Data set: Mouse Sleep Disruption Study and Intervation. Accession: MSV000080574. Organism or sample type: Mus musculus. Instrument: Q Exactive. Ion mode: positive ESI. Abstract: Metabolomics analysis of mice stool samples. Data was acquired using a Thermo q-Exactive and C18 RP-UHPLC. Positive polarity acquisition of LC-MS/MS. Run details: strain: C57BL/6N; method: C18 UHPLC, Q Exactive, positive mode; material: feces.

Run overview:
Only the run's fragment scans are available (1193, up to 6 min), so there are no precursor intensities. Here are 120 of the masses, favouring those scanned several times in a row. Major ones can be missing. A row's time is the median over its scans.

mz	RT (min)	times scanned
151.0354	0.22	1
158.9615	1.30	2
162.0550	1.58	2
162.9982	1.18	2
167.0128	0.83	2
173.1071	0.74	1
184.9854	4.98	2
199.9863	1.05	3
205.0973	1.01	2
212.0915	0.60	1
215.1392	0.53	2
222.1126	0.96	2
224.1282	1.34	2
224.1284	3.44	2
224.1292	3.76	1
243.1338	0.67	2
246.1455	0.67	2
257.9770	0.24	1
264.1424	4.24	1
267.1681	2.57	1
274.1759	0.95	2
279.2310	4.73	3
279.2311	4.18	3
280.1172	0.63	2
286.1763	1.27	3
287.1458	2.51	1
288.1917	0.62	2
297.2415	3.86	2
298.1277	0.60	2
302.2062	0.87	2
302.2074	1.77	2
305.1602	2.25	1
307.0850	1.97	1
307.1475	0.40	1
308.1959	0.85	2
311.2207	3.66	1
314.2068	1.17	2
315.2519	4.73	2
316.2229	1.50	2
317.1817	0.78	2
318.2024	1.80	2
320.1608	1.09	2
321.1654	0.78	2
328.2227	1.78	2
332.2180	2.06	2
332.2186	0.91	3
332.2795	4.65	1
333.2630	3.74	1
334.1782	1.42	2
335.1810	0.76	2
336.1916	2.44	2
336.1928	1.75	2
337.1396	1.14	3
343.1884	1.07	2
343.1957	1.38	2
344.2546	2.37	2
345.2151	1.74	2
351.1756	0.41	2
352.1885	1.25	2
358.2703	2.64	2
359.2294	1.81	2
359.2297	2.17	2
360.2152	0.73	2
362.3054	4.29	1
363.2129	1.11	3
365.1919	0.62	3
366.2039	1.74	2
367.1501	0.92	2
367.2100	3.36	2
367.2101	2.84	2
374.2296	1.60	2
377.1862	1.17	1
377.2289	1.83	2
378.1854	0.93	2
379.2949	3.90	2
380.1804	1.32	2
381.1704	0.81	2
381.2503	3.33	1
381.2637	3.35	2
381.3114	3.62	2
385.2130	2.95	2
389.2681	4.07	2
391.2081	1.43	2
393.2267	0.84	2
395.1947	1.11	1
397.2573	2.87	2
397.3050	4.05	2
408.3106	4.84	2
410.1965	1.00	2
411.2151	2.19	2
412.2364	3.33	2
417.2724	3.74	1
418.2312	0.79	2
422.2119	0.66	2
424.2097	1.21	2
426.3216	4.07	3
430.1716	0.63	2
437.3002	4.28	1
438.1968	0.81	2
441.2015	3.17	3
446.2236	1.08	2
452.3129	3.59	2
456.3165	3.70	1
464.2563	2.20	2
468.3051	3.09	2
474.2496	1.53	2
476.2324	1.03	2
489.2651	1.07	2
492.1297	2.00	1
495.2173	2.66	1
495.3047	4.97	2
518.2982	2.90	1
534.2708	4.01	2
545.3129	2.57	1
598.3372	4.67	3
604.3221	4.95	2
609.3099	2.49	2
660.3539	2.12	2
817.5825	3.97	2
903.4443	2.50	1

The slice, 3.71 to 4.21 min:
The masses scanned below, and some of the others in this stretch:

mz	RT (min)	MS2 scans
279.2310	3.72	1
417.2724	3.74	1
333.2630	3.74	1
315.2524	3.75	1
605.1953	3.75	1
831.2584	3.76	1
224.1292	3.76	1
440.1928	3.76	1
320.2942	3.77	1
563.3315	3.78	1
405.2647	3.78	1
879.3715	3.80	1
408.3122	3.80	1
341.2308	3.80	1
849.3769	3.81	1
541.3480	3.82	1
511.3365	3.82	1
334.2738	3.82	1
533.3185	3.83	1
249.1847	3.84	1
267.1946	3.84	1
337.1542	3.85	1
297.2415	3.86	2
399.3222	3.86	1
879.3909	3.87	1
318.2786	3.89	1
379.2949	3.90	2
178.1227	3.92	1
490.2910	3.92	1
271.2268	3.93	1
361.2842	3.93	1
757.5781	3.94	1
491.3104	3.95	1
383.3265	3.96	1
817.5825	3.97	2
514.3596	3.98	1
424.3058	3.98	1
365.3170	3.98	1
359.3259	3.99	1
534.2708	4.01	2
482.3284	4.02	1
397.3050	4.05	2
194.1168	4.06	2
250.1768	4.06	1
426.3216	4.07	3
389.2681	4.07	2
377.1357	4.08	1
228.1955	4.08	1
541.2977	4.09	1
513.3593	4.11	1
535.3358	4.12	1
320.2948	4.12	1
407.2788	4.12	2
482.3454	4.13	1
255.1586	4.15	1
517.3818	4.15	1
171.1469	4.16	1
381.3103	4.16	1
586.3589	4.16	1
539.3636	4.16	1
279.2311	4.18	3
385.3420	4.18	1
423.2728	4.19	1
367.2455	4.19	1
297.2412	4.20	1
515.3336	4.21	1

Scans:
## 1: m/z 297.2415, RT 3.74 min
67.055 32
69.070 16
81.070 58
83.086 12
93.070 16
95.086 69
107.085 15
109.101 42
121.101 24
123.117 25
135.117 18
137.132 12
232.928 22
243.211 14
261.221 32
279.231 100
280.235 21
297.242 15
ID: Ion formula C18H33O3+; adduct and structure open. (p = 1.00).
Assigned peaks:
  297.242 C18H33O3+ (precursor)
  279.231 C18H31O2+ (H2O lost)
  261.221 C18H29O+ (2 H2O lost)
  243.211 C18H27+ (3 H2O lost)
  137.132 C10H17+
  135.117 C10H15+
  123.117 C9H15+
  121.101 C9H13+
  109.101 C8H13+
  107.085 C8H11+
  95.086 C7H11+
  93.070 C7H9+
  83.086 C6H11+
  81.070 C6H9+
  69.070 C5H9+
  67.055 C5H7+

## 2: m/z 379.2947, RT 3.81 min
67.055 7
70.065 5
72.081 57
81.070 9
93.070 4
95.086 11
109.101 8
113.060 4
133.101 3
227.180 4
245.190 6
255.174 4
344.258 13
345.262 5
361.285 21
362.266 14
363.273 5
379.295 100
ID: C22H39N2O3+; most likely C22H38N2O3 as [M+H]+. No structure assigned. (p = 0.84).
Assigned peaks:
  379.295 C22H39N2O3+ (precursor)
  361.285 C22H37N2O2+ (H2O lost)
  344.258 C22H34NO2+ (H2O + NH3 lost)
  245.190 C17H25O+
  133.101 C10H13+
  113.060 C6H9O2+
  109.101 C8H13+
  95.086 C7H11+
  93.070 C7H9+
  81.070 C6H9+
  72.081 C4H10N+
  70.065 C4H8N+
  67.055 C5H7+

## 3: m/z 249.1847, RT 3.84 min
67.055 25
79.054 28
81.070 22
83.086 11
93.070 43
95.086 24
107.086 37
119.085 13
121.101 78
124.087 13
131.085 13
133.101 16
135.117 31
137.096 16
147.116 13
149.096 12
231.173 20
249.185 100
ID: Ion formula C16H25O2+; adduct and structure open. (p = 1.00).
Assigned peaks:
  249.185 C16H25O2+ (precursor)
  231.173 C16H23O+ (H2O lost)
  149.096 C10H13O+
  147.116 C11H15+
  137.096 C9H13O+
  135.117 C10H15+
  133.101 C10H13+
  131.085 C10H11+
  121.101 C9H13+
  119.085 C9H11+
  107.086 C8H11+
  95.086 C7H11+
  93.070 C7H9+
  83.086 C6H11+
  81.070 C6H9+
  79.054 C6H7+
  67.055 C5H7+

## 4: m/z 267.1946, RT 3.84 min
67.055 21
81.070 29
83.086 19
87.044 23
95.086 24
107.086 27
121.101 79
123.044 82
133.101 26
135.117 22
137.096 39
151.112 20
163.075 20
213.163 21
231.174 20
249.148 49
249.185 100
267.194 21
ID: Ion formula C16H27O3+; adduct and structure open. (p = 0.99).
Assigned peaks:
  267.194 C16H27O3+ (precursor)
  249.185 C16H25O2+ (H2O lost)
  231.174 C16H23O+ (2 H2O lost)
  213.163 C16H21+ (3 H2O lost)
  151.112 C10H15O+
  137.096 C9H13O+
  135.117 C10H15+
  133.101 C10H13+
  123.044 C7H7O2+
  121.101 C9H13+
  107.086 C8H11+
  95.086 C7H11+
  87.044 C4H7O2+
  83.086 C6H11+
  81.070 C6H9+
  67.055 C5H7+

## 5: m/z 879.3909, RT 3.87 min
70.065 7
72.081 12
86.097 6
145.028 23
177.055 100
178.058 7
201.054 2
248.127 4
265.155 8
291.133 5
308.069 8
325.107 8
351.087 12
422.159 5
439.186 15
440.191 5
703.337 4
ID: Small ions: 86.097 C5H12N+, 72.081 C4H10N+, 70.065 C4H8N+.

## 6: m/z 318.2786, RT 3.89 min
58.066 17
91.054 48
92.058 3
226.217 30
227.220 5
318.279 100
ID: C21H36NO+; most likely C21H36NO as [M]+. No structure assigned. (p = 0.94). Likely class: Benzene and substituted derivatives.
Chance of each structure for C21H36NO [M]+:
  23% CC(=O)CCCCCCCCCC[N+](C)(C)Cc1ccccc1 (in silico)
  77% none of these
Assigned peaks:
  318.279 C21H36NO+ (precursor)
  226.217 C14H28NO+ (C7H8 lost)
  91.054 C7H7+
  58.066 C3H8N+

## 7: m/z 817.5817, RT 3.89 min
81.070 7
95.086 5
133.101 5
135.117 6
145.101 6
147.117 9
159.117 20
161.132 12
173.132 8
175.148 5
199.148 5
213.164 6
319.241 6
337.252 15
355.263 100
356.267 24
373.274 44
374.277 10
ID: Ion formula C48H81O10+; adduct and structure open. (p = 1.00). Likely class: Steroids and steroid derivatives.
Assigned peaks:
  373.274 C24H37O3+
  355.263 C24H35O2+
  337.252 C24H33O+
  319.241 C24H31+
  213.164 C16H21+
  199.148 C15H19+
  175.148 C13H19+
  173.132 C13H17+
  161.132 C12H17+
  159.117 C12H15+
  147.117 C11H15+
  145.101 C11H13+
  135.117 C10H15+
  133.101 C10H13+
  95.086 C7H11+
  81.070 C6H9+

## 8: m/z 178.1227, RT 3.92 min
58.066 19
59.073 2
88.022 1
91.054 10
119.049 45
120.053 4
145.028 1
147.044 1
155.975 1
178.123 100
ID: Ion formula C11H16NO+; adduct and structure open. (p = 1.00). Likely class: Benzene and substituted derivatives.
Chance of each structure for C11H16NO [M]+:
  34% (3-formylphenyl)methyl-trimethylazanium, C[N+](C)(C)Cc1cccc(C=O)c1
  27% (2-formylphenyl)methyl-trimethylazanium, C[N+](C)(C)Cc1ccccc1C=O
  16% trimethyl(phenacyl)azanium, C[N+](C)(C)CC(=O)c1ccccc1
  4% (4-formylphenyl)methyl-trimethylazanium, C[N+](C)(C)Cc1ccc(C=O)cc1
  19% none of these
Assigned peaks:
  178.123 C11H16NO+ (precursor)
  119.049 C8H7O+ (C3H9N lost)
  91.054 C7H7+ (C4H9NO lost)
  58.066 C3H8N+

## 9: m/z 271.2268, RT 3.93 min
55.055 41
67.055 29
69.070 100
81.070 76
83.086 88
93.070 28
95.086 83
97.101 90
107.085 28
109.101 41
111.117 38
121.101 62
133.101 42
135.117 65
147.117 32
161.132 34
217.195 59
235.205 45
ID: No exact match. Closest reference: 12-Hydroxy lauric acid, O=C(O)CCCCCCCCCCCO ([M+H]+ 217.1798), shifted by +54.0470 (+C4H6). Likely C16H30O3, observed as [M+H]+. The formula is firmer than the structure.
Assigned peaks:
  235.205 C16H27O+ (2 H2O lost)
  217.195 C16H25+ (3 H2O lost)
  147.117 C11H15+
  135.117 C10H15+
  133.101 C10H13+
  121.101 C9H13+
  111.117 C8H15+
  109.101 C8H13+
  107.085 C8H11+
  97.101 C7H13+
  95.086 C7H11+
  93.070 C7H9+
  83.086 C6H11+
  81.070 C6H9+
  69.070 C5H9+
  67.055 C5H7+
  55.055 C4H7+

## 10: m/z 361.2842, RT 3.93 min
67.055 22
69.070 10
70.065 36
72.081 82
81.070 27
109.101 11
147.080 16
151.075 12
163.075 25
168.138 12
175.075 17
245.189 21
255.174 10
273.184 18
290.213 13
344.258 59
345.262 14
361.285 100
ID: Elutes with scan 2, and the two masses fit one molecule, C22H38N2O3, as [M+H]+ there and [M+H-H2O]+ here. So this ion is probably C22H37N2O2+.
Assigned peaks:
  361.285 C22H37N2O2+ (precursor)
  344.258 C22H34NO2+ (NH3 lost)
  290.213 C18H28NO2+ (C4H9N lost)
  273.184 C18H25O2+ (C4H12N2 lost)
  245.189 C17H25O+
  175.075 C11H11O2+
  168.138 C10H18NO+
  163.075 C10H11O2+
  151.075 C9H11O2+
  147.080 C10H11O+
  109.101 C8H13+
  81.070 C6H9+
  72.081 C4H10N+
  70.065 C4H8N+
  69.070 C5H9+
  67.055 C5H7+

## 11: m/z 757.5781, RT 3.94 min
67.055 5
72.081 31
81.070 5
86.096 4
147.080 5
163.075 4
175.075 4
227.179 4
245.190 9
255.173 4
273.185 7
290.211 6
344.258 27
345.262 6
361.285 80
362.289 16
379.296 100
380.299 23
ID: Elutes with scan 2, and the two masses fit one molecule, C22H38N2O3, as [M+H]+ there and [2M+H]+ here. The ion is then C44H77N4O6+.
Assigned peaks:
  379.296 C22H39N2O3+
  361.285 C22H37N2O2+
  344.258 C22H34NO2+
  290.211 C18H28NO2+
  273.185 C18H25O2+
  245.190 C17H25O+
  227.179 C17H23+
  175.075 C11H11O2+
  163.075 C10H11O2+
  147.080 C10H11O+
  86.096 C5H12N+
  81.070 C6H9+
  72.081 C4H10N+
  67.055 C5H7+

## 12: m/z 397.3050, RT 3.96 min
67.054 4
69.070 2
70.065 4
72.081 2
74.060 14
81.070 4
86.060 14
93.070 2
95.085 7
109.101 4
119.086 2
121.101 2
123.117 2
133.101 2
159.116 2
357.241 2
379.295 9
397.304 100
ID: C22H41N2O4+; most likely C22H40N2O4 as [M+H]+. No structure assigned. (p = 0.76).
Assigned peaks:
  397.304 C22H41N2O4+ (precursor)
  379.295 C22H39N2O3+ (H2O lost)
  159.116 C12H15+
  133.101 C10H13+
  123.117 C9H15+
  121.101 C9H13+
  119.086 C9H11+
  109.101 C8H13+
  95.085 C7H11+
  93.070 C7H9+
  86.060 C4H8NO+
  81.070 C6H9+
  74.060 C3H8NO+
  72.081 C4H10N+
  70.065 C4H8N+
  69.070 C5H9+
  67.054 C5H7+

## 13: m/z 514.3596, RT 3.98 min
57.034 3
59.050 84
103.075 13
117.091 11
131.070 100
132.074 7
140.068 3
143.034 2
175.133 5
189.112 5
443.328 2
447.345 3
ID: C24H52NO10+; most likely C24H48O10 as [M+NH4]+. No structure assigned. (p = 0.98).
Chance of each structure for C24H48O10 [M+NH4]+:
  16% CC(O)COC(C)COC(C)COC(C)COC(C)COC(C)COC(C)COC(C)C(=O)O (in silico)
  8% CC(O)COC(C)COC(C)COC(C)C(=O)OC(C)COC(C)COC(C)COC(C)CO
  4% CC(O)COC(C)COC(C)COC(C)COC(C)COC(C)COC(C)COCCC(=O)O
  72% none of these
Assigned peaks:
  189.112 C9H17O4+
  175.133 C9H19O3+
  131.070 C6H11O3+
  117.091 C6H13O2+
  103.075 C5H11O2+
  59.050 C3H7O+

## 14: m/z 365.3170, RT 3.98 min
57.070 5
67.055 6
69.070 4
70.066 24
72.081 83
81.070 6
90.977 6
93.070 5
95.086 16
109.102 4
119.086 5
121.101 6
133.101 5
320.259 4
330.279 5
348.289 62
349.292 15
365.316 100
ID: Ion formula probably C22H41N2O2+. (p = 0.80).
Assigned peaks:
  365.316 C22H41N2O2+ (precursor)
  348.289 C22H38NO2+ (NH3 lost)
  330.279 C22H36NO+ (H2O + NH3 lost)
  320.259 C20H34NO2+ (C2H7N lost)
  133.101 C10H13+
  121.101 C9H13+
  119.086 C9H11+
  109.102 C8H13+
  95.086 C7H11+
  93.070 C7H9+
  81.070 C6H9+
  72.081 C4H10N+
  70.066 C4H8N+
  69.070 C5H9+
  67.055 C5H7+
  57.070 C4H9+

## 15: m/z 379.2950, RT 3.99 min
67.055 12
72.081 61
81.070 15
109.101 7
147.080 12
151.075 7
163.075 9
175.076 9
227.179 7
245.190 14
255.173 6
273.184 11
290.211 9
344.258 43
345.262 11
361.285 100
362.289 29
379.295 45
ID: Ion formula C22H39N2O3+; adduct and structure open. (p = 1.00).
Assigned peaks:
  379.295 C22H39N2O3+ (precursor)
  361.285 C22H37N2O2+ (H2O lost)
  344.258 C22H34NO2+ (H2O + NH3 lost)
  290.211 C18H28NO2+ (C4H11NO lost)
  245.190 C17H25O+
  175.076 C11H11O2+
  163.075 C10H11O2+
  151.075 C9H11O2+
  147.080 C10H11O+
  109.101 C8H13+
  81.070 C6H9+
  72.081 C4H10N+
  67.055 C5H7+

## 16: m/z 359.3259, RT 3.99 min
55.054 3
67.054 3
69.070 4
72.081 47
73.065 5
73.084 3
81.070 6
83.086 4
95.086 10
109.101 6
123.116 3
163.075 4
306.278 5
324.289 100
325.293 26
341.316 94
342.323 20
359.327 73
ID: C20H43N2O3+; most likely C20H42N2O3 as [M+H]+. No structure assigned. (p = 1.00).
Chance of each structure for C20H42N2O3 [M+H]+:
  9% NCCCCNC(=O)CCCCCCCCC(O)CCCCCCO (in silico)
  7% NCCCCNC(=O)CCCCCCCC(O)CCCCCCCO (in silico)
  84% none of these
Assigned peaks:
  359.327 C20H43N2O3+ (precursor)
  341.316 C20H41N2O2+ (H2O lost)
  324.289 C20H38NO2+ (H2O + NH3 lost)
  306.278 C20H36NO+ (2 H2O + NH3 lost)
  109.101 C8H13+
  95.086 C7H11+
  81.070 C6H9+
  73.065 C4H9O+
  72.081 C4H10N+

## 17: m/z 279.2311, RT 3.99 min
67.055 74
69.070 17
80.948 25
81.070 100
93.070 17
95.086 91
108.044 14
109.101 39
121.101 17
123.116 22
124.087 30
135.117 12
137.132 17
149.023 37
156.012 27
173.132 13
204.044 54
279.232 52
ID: Ion formula C18H31O2+; adduct and structure open. (p = 1.00).
Assigned peaks:
  279.232 C18H31O2+ (precursor)
  137.132 C10H17+
  135.117 C10H15+
  123.116 C9H15+
  121.101 C9H13+
  109.101 C8H13+
  95.086 C7H11+
  93.070 C7H9+
  81.070 C6H9+
  69.070 C5H9+
  67.055 C5H7+

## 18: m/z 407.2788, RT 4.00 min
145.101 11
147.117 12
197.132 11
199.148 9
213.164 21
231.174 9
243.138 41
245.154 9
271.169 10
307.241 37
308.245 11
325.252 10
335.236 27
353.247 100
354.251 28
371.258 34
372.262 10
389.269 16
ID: [M+H]+, C24H38O5, CC(CCC(=O)O)C1CCC2C3C(O)CC4CC(O)CCC4(C)C3CC(=O)C12C, 3-alpha-7-beta-12-keto [level 2]. Belongs to Steroids and steroid derivatives.
Assigned peaks:
  389.269 C24H37O4+ (H2O lost)
  371.258 C24H35O3+ (2 H2O lost)
  353.247 C24H33O2+ (3 H2O lost)
  335.236 C24H31O+
  325.252 C23H33O+
  307.241 C23H31+
  245.154 C16H21O2+
  231.174 C16H23O+
  213.164 C16H21+
  199.148 C15H19+
  197.132 C15H17+
  147.117 C11H15+
  145.101 C11H13+

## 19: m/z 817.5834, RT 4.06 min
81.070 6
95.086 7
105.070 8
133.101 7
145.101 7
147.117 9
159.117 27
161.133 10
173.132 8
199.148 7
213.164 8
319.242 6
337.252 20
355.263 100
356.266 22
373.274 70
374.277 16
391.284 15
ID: Ion formula C48H81O10+; adduct and structure open. (p = 1.00). Likely class: Steroids and steroid derivatives.
Assigned peaks:
  391.284 C24H39O4+
  373.274 C24H37O3+
  355.263 C24H35O2+
  337.252 C24H33O+
  319.242 C24H31+
  213.164 C16H21+
  199.148 C15H19+
  173.132 C13H17+
  161.133 C12H17+
  159.117 C12H15+
  147.117 C11H15+
  145.101 C11H13+
  133.101 C10H13+
  105.070 C8H9+
  95.086 C7H11+
  81.070 C6H9+

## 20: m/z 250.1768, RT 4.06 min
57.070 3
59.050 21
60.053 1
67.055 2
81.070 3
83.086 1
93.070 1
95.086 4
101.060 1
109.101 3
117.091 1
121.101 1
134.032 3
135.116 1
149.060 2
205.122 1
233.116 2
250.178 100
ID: Tentatively 13-aminotridec-8-enoic acid, NCCCCC=CCCCCCCC(=O)O or a related isomer (C13H25NO2, [M+Na]+). (p = 0.62). Likely class: Fatty Acyls. Another ion of the same compound would help confirm this.
Assigned peaks:
  250.178 C13H25NNaO2+ (precursor)
  135.116 C10H15+
  121.101 C9H13+
  117.091 C6H13O2+
  109.101 C8H13+
  101.060 C5H9O2+
  95.086 C7H11+
  93.070 C7H9+
  81.070 C6H9+
  67.055 C5H7+
  59.050 C3H7O+
  57.070 C4H9+

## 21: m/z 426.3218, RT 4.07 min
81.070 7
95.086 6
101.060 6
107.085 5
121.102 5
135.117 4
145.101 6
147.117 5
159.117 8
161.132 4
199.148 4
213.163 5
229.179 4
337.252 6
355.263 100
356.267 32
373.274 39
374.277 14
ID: Neutral formula C24H40O5 ([M+NH4]+); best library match cholic acid, SMILES CC(CCC(=O)O)C1CCC2C3C(O)CC4CC(O)CCC4(C)C3CC(O)C12C. Belongs to Steroids and steroid derivatives.
Assigned peaks:
  373.274 C24H37O3+ (2 H2O + NH3 lost)
  355.263 C24H35O2+
  337.252 C24H33O+
  213.163 C16H21+
  199.148 C15H19+
  161.132 C12H17+
  159.117 C12H15+
  147.117 C11H15+
  145.101 C11H13+
  135.117 C10H15+
  121.102 C9H13+
  107.085 C8H11+
  101.060 C5H9O2+
  95.086 C7H11+
  81.070 C6H9+

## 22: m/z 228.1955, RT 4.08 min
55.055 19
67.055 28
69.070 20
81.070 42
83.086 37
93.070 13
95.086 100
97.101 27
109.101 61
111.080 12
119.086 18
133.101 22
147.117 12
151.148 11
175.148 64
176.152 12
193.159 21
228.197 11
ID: Appears at about the same time as scan 20, and together they fit one molecule, C13H25NO2, as [M+Na]+ there and [M+H]+ here. The ion is then C13H26NO2+.
Assigned peaks:
  228.197 C13H26NO2+ (precursor)
  193.159 C13H21O+ (H2O + NH3 lost)
  175.148 C13H19+ (2 H2O + NH3 lost)
  151.148 C11H19+ (C2H7NO2 lost)
  147.117 C11H15+
  133.101 C10H13+
  119.086 C9H11+
  111.080 C7H11O+
  109.101 C8H13+
  97.101 C7H13+
  95.086 C7H11+
  93.070 C7H9+
  83.086 C6H11+
  81.070 C6H9+
  69.070 C5H9+
  67.055 C5H7+
  55.055 C4H7+

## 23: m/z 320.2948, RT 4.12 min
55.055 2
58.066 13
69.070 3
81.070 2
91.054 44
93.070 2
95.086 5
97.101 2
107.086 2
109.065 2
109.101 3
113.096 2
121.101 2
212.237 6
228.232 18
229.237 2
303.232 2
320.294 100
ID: C21H38NO+; most likely C21H38NO as [M]+. No structure assigned. (p = 0.90). Likely class: Benzene and substituted derivatives.
Chance of each structure for C21H38NO [M]+:
  48% benzyl-(12-hydroxydodecyl)-dimethylazanium, C[N+](C)(CCCCCCCCCCCCO)Cc1ccccc1
  12% benzyl-(2-hydroxydodecyl)-dimethylazanium, CCCCCCCCCCC(O)C[N+](C)(C)Cc1ccccc1
  10% benzyl-(11-hydroxydodecyl)-dimethylazanium, CC(O)CCCCCCCCCC[N+](C)(C)Cc1ccccc1
  30% none of these
Assigned peaks:
  320.294 C21H38NO+ (precursor)
  228.232 C14H30NO+ (C7H8 lost)
  212.237 C14H30N+
  121.101 C9H13+
  113.096 C7H13O+
  109.101 C8H13+
  109.065 C7H9O+
  107.086 C8H11+
  97.101 C7H13+
  95.086 C7H11+
  91.054 C7H7+
  81.070 C6H9+
  69.070 C5H9+
  58.066 C3H8N+

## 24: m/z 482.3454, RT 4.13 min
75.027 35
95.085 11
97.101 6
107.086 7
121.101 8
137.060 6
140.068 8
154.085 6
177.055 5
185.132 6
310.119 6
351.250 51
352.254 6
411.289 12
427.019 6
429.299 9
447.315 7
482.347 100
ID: Small ions: 121.101 C9H13+, 107.086 C8H11+, 97.101 C7H13+, 95.085 C7H11+.

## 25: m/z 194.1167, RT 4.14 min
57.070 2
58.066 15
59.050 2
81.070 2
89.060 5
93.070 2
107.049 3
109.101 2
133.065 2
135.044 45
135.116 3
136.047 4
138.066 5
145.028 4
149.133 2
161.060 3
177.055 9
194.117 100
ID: Ion formula C11H16NO2+; adduct and structure open. (p = 1.00).
Chance of each structure for C11H16NO2 [M]+:
  15% (4-carboxyphenyl)methyl-trimethylazanium, C[N+](C)(C)Cc1ccc(C(=O)O)cc1
  85% none of these
Assigned peaks:
  194.117 C11H16NO2+ (precursor)
  135.116 C10H15+ (CHNO2 lost)
  135.044 C8H7O2+ (C3H9N lost)
  109.101 C8H13+ (C3H3NO2 lost)
  107.049 C7H7O+ (C4H9NO lost)
  93.070 C7H9+
  81.070 C6H9+
  59.050 C3H7O+
  58.066 C3H8N+
  57.070 C4H9+

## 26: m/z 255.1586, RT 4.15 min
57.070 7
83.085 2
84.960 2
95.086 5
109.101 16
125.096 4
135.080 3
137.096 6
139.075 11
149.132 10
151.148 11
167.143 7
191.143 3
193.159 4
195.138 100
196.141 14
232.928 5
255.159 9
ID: C14H23O4+; most likely C14H22O4 as [M+H]+. No structure assigned. (p = 0.90).
Assigned peaks:
  255.159 C14H23O4+ (precursor)
  195.138 C12H19O2+ (C2H4O2 lost)
  167.143 C11H19O+ (C3H4O3 lost)
  151.148 C11H19+
  149.132 C11H17+
  139.075 C8H11O2+
  137.096 C9H13O+
  109.101 C8H13+
  95.086 C7H11+
  57.070 C4H9+

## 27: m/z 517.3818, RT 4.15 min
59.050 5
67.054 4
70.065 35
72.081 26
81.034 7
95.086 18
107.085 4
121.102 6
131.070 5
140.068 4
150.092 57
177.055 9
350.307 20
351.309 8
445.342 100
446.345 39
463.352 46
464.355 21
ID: Mass differences fit 3 H2O to 463.352. Small ions: 121.102 C9H13+, 95.086 C7H11+, 72.081 C4H10N+, 70.065 C4H8N+. Often a marker: 70.065 (proline immonium); isomers are possible.

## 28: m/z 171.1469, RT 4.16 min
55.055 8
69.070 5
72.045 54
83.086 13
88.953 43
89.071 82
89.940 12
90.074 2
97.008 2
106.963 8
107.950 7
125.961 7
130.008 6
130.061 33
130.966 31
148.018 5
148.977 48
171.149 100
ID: Unassigned.

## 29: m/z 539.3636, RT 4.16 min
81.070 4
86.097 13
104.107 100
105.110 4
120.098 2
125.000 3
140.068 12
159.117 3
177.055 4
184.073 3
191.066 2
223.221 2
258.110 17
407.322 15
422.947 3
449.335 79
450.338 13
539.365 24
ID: Mass differences fit C5H8O4 to 407.322. Small ions: 104.107 C5H14NO+, 86.097 C5H12N+. Often a marker: 104.107 (choline); isomers are possible.

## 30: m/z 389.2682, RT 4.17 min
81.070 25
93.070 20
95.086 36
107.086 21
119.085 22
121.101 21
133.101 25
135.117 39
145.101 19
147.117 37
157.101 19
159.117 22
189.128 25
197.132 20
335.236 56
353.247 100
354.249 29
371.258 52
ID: Appears at about the same time as scan 18, and together they fit one molecule, C24H38O5, as [M+H]+ there and [M+H-H2O]+ here. So this ion is probably C24H37O4+.
Assigned peaks:
  371.258 C24H35O3+ (H2O lost)
  353.247 C24H33O2+ (2 H2O lost)
  335.236 C24H31O+ (3 H2O lost)
  197.132 C15H17+
  189.128 C13H17O+
  159.117 C12H15+
  157.101 C12H13+
  147.117 C11H15+
  145.101 C11H13+
  135.117 C10H15+
  133.101 C10H13+
  121.101 C9H13+
  119.085 C9H11+
  107.086 C8H11+
  95.086 C7H11+
  93.070 C7H9+
  81.070 C6H9+

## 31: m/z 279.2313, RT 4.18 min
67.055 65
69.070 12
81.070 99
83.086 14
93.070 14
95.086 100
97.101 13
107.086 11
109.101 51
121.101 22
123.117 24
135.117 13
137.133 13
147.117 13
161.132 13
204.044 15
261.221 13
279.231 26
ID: Ion formula C18H31O2+; adduct and structure open. (p = 1.00). Likely class: Fatty Acyls.
Assigned peaks:
  279.231 C18H31O2+ (precursor)
  261.221 C18H29O+ (H2O lost)
  161.132 C12H17+
  147.117 C11H15+
  137.133 C10H17+
  135.117 C10H15+
  123.117 C9H15+
  121.101 C9H13+
  109.101 C8H13+
  107.086 C8H11+
  97.101 C7H13+
  95.086 C7H11+
  93.070 C7H9+
  83.086 C6H11+
  81.070 C6H9+
  69.070 C5H9+
  67.055 C5H7+

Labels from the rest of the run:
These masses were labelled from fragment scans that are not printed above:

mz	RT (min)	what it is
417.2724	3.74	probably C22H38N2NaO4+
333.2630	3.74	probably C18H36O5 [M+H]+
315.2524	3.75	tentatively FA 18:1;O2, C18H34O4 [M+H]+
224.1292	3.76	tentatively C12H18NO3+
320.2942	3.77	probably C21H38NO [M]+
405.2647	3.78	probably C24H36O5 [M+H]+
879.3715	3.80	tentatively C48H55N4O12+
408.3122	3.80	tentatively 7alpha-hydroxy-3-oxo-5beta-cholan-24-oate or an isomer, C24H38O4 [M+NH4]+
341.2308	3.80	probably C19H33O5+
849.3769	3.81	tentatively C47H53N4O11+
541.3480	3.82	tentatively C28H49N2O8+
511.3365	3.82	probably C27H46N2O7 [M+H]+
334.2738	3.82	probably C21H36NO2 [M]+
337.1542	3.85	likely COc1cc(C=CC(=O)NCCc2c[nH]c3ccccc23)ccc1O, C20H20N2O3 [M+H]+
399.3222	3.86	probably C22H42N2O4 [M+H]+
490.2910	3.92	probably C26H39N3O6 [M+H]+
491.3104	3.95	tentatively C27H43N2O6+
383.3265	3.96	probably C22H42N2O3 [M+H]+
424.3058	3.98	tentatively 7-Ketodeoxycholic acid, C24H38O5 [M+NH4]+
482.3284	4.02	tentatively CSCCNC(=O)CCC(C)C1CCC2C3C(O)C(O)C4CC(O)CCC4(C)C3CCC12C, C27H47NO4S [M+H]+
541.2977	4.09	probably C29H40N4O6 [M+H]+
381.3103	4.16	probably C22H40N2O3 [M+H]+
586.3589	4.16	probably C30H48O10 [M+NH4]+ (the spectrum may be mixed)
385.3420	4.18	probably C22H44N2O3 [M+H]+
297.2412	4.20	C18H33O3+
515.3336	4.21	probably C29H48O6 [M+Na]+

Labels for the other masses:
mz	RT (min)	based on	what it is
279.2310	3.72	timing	probably [M+H-2H2O]+ of the molecule that gives 315.2524 (tentatively FA 18:1;O2)
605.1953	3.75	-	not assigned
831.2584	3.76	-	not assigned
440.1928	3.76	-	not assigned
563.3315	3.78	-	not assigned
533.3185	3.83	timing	probably [M+Na]+ of the molecule that gives 511.3365 (C27H46N2O7)
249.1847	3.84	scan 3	C16H25O2+
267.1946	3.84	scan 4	C16H27O3+
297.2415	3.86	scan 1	C18H33O3+
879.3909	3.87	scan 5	not assigned
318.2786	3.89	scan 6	probably C21H36NO [M]+
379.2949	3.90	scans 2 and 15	probably C22H38N2O3 [M+H]+
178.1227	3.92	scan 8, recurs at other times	C11H16NO+ (perhaps background, or a peak's tail)
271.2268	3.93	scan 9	probably C16H30O3 [M+H]+
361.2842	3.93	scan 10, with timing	probably [M+H-H2O]+ of the molecule that gives 379.2949 (C22H38N2O3)
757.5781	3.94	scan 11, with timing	probably [2M+H]+ of the molecule that gives 379.2949 (C22H38N2O3)
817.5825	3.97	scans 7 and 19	C48H81O10+
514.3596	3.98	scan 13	probably C24H48O10 [M+NH4]+
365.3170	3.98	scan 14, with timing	probably [M+H-H2O]+ of the molecule that gives 383.3265 (C22H42N2O3)
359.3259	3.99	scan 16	probably C20H42N2O3 [M+H]+
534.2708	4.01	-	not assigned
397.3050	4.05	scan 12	probably C22H40N2O4 [M+H]+
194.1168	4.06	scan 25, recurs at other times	C11H16NO2+ (perhaps background, or a peak's tail)
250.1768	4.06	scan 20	tentatively 13-aminotridec-8-enoic acid or an isomer, C13H25NO2 [M+Na]+
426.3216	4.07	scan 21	putatively cholic acid, C24H40O5 [M+NH4]+
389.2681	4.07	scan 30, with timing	probably [M+H-H2O]+ of the molecule that gives 407.2788 (putatively 3-alpha-7-beta-12-keto)
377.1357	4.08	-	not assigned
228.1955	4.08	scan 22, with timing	probably [M+H]+ of the molecule that gives 250.1768 (tentatively 13-aminotridec-8-enoic acid or an isomer)
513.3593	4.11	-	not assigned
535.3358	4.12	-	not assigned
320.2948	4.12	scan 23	probably C21H38NO [M]+
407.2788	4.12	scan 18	putatively 3-alpha-7-beta-12-keto, C24H38O5 [M+H]+
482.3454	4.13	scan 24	not assigned
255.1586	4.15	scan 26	probably C14H22O4 [M+H]+
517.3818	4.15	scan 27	not assigned
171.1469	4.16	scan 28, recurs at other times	not assigned (perhaps background, or a peak's tail)
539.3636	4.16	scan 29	not assigned
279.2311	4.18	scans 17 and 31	C18H31O2+
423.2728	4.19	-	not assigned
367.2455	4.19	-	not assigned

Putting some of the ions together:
- At 3.75 min, 2 masses probably come from one molecule, tentatively FA 18:1;O2 (C18H34O4): 315.2524 [M+H]+ and 279.2310 [M+H-2H2O]+.
- At 3.82 min, 2 masses probably come from one molecule, C27H46N2O7: 511.3365 [M+H]+ and 533.3185 [M+Na]+.
- At 3.90 min, 3 masses probably come from one molecule, C22H38N2O3: 379.2949 [M+H]+, 361.2842 [M+H-H2O]+ and 757.5781 [2M+H]+.
- At 3.96 min, 2 masses probably come from one molecule, C22H42N2O3: 383.3265 [M+H]+ and 365.3170 [M+H-H2O]+.
- At 4.06 min, 2 masses probably come from one molecule, tentatively 13-aminotridec-8-enoic acid or an isomer (C13H25NO2): 250.1768 [M+Na]+ and 228.1955 [M+H]+.
- At 4.12 min, 2 masses probably come from one molecule, putatively 3-alpha-7-beta-12-keto (C24H38O5): 407.2788 [M+H]+ and 389.2681 [M+H-H2O]+.